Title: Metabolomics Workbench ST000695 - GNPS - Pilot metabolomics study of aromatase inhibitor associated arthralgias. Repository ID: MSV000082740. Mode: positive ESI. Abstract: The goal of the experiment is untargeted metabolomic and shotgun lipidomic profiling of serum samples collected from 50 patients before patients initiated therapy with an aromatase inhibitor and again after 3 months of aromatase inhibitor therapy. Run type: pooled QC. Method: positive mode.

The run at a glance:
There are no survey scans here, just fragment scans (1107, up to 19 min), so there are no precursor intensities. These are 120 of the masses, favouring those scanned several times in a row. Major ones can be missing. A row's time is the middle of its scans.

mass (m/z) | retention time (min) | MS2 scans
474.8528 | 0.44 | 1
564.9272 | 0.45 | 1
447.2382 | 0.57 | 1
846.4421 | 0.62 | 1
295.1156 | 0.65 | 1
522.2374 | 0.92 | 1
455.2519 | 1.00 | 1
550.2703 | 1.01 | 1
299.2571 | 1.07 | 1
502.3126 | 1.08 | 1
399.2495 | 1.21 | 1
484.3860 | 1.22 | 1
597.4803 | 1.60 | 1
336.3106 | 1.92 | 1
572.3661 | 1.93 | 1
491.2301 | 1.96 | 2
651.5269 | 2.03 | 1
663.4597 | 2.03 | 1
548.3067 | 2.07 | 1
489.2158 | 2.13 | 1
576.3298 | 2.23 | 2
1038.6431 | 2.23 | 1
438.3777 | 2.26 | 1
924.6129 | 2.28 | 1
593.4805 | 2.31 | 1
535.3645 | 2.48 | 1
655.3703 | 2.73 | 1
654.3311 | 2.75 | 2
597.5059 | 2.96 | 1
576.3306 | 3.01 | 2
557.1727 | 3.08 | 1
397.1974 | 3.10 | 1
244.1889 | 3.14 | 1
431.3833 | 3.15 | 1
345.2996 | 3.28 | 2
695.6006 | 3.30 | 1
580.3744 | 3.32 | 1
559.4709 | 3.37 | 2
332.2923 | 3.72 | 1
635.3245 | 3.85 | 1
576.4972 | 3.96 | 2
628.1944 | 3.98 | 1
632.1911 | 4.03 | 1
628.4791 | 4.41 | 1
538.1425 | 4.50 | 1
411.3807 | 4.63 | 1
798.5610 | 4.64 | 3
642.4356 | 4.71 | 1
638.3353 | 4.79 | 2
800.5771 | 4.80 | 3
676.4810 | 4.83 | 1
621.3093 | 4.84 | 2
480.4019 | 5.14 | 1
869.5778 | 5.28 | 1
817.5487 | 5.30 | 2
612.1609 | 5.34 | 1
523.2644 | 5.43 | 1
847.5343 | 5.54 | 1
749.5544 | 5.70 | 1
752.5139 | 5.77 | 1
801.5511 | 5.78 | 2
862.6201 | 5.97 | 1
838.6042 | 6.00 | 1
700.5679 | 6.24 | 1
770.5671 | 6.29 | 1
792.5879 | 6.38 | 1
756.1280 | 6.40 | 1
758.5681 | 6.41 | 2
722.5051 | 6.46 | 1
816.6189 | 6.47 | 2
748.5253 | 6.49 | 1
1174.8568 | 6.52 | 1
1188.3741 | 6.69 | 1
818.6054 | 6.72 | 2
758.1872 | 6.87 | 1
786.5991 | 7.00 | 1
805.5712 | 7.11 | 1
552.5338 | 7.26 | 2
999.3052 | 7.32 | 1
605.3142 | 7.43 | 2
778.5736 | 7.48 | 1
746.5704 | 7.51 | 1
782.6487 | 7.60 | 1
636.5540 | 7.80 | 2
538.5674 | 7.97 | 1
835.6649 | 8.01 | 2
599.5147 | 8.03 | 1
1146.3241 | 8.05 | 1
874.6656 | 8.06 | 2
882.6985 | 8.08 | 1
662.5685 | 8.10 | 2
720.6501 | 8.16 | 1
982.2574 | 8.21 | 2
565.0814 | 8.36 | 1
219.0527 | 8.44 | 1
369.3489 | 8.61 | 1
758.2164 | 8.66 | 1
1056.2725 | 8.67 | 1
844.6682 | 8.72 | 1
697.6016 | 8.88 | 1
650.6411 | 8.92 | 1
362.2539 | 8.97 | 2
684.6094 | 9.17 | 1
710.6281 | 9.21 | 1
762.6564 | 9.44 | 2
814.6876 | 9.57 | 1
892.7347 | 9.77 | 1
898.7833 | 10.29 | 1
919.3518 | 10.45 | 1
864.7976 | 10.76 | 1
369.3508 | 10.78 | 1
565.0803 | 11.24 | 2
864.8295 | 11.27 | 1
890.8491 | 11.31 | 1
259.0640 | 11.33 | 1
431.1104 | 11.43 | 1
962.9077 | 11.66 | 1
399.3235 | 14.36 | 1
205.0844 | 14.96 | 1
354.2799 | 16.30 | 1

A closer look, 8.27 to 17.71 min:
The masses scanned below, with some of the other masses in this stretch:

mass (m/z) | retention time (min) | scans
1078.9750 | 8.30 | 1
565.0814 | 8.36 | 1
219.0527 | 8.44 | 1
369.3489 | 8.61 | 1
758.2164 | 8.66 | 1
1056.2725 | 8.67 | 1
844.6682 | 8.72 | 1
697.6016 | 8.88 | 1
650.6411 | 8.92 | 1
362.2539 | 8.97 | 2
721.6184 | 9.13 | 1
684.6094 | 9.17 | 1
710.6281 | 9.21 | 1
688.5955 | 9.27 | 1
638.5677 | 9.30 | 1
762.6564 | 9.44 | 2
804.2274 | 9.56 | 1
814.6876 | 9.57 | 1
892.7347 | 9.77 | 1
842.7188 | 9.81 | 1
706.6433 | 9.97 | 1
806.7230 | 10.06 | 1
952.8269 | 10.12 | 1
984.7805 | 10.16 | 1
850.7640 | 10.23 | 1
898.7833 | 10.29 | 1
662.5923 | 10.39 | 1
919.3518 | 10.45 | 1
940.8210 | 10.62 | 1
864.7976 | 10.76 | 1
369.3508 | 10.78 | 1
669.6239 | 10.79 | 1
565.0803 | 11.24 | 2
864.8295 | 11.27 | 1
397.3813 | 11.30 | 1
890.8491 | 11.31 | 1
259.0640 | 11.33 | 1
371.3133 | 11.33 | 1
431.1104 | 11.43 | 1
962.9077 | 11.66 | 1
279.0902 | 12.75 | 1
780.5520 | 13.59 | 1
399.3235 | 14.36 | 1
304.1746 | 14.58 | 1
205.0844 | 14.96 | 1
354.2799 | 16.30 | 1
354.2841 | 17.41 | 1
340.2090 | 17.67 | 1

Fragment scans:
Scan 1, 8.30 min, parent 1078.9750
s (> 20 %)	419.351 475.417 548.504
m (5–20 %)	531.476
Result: Tentative composition C70H128NO6+. This ion alone may not settle the call. Much of the strong signal is not assigned to this ion.

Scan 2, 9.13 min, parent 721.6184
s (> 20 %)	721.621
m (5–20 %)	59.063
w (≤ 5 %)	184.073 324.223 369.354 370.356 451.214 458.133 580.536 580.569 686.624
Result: Tentative composition C47H81N2O3+. This ion alone may not settle the call.

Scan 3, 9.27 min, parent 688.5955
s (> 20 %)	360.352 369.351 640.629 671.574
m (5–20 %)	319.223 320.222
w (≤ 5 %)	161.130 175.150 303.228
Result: Probably CE 20:5, C47H74O2, as [M+NH4]+.
Fragment ions:
- m/z 369.351 C27H45+
- m/z 671.574 C47H75O2+ (NH3 lost)

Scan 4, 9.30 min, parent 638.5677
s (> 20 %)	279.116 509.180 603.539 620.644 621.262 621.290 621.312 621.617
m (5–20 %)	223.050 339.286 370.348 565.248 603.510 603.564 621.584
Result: Tentative composition C39H76NO5+.

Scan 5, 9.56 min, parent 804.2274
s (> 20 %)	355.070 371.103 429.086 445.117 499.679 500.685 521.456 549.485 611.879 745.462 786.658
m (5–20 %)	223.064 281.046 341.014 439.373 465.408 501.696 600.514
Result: Likely siloxane background ion. A better scan would help confirm this.

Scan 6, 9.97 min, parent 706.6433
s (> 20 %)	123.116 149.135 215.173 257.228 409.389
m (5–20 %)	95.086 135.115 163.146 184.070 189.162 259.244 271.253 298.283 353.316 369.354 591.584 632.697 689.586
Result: Tentative composition C48H84NO2+. A better scan would help confirm this.

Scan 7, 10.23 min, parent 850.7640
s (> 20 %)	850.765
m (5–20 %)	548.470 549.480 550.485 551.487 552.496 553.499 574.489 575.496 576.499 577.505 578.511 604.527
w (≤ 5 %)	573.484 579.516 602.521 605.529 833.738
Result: No formula scored well. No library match. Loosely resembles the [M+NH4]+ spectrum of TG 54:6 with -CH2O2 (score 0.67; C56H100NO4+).

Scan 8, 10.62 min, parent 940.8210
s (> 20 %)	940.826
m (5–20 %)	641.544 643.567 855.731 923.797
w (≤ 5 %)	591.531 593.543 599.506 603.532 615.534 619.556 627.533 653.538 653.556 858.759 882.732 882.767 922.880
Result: Tentative composition C60H108NO6+. The selected precursor is its M+2 isotope peak.

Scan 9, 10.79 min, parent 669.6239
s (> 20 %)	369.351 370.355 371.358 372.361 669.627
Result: Formula candidates: C44H81N2O2+ 0.10. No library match.

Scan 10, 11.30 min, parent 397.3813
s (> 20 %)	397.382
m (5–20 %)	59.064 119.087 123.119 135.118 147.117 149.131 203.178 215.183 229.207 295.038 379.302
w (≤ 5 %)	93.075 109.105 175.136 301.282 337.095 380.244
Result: Composition C29H49+; not identified further.

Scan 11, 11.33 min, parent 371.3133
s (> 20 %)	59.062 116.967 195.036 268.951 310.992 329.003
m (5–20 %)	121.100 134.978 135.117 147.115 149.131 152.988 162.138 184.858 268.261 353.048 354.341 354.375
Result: By mass alone: 135.117 C10H15+. No formula scored well. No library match.

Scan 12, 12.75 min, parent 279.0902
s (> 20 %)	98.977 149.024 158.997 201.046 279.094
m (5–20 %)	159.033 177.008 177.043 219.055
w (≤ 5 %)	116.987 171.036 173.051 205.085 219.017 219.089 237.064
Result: Likely metal adduct ion.

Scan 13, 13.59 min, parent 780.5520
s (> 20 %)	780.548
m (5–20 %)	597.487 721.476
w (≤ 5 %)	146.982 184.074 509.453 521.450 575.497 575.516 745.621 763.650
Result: Tentatively the lipid PC 34:2 (C42H80NO8P, [M+Na]+). This ion alone may not settle the call.
Fragment ions:
- m/z 146.982 C2H5NaO4P+
- m/z 509.453 C30H62NaO4+
- m/z 721.476 C39H71NaO8P+ (C3H9N lost)
- m/z 780.548 precursor

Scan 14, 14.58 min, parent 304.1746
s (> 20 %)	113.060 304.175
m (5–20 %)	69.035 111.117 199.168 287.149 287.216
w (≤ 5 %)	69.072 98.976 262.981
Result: Precursor loses NH3 to 287.149. Formula candidates: C14H26NO6+ 0.91. Under C14H26NO6+: peaks explained: 287.149 C14H23O6+, 113.060 C6H9O2+, 111.117 C8H15+. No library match.

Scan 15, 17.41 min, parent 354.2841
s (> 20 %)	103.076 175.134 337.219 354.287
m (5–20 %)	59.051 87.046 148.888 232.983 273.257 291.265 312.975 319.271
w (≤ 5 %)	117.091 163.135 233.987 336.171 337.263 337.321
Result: Tentative composition C17H40NO6+. The call may need more than this one scan.

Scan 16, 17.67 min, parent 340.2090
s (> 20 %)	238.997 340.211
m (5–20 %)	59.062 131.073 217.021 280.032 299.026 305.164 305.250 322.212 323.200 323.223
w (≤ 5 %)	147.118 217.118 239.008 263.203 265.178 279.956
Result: Precursor loses C2H5NO2 to 265.178. By mass alone: 147.118 C11H15+. No formula scored well. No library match.

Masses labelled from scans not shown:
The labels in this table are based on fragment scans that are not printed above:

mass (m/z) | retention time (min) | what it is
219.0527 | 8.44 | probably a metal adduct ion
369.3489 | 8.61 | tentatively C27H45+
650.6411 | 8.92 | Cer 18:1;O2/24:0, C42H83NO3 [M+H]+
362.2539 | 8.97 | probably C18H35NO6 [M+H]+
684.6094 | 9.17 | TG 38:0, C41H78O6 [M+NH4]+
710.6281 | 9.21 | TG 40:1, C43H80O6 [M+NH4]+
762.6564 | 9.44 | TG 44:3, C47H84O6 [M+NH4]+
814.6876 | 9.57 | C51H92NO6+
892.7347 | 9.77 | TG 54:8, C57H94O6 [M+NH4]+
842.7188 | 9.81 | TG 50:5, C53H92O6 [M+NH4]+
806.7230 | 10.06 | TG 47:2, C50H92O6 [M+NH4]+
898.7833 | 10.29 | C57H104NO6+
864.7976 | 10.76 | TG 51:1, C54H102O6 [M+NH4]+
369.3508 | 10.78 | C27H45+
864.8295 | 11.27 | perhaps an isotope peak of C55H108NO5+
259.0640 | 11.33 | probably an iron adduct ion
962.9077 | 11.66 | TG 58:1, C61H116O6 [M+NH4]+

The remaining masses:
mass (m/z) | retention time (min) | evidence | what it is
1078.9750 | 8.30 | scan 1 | tentatively C70H128NO6+ (the spectrum may be mixed)
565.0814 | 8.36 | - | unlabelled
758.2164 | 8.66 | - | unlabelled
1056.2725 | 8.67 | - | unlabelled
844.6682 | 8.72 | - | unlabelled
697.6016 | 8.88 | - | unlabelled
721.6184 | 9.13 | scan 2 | tentatively C47H81N2O3+
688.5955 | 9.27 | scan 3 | likely CE 20:5, C47H74O2 [M+NH4]+
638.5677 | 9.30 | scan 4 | tentatively C39H76NO5+
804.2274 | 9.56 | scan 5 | probably a siloxane background ion
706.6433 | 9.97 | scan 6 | tentatively C48H84NO2+
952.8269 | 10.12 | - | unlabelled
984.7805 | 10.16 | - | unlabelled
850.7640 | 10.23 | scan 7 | unlabelled
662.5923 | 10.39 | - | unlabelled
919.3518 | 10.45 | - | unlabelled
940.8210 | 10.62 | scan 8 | perhaps an isotope peak of C60H108NO6+
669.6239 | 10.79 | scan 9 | unlabelled
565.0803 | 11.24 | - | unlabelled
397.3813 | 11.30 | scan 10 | probably C29H49+
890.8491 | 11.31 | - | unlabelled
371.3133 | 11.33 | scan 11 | unlabelled
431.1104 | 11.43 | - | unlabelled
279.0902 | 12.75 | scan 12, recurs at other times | probably a metal adduct ion (perhaps background, or a peak's tail)
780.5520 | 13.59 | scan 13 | tentatively PC 34:2, C42H80NO8P [M+Na]+
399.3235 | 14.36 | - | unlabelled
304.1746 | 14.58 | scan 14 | unlabelled
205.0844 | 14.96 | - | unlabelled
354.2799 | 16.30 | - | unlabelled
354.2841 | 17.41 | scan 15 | tentatively C17H40NO6+
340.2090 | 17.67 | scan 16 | unlabelled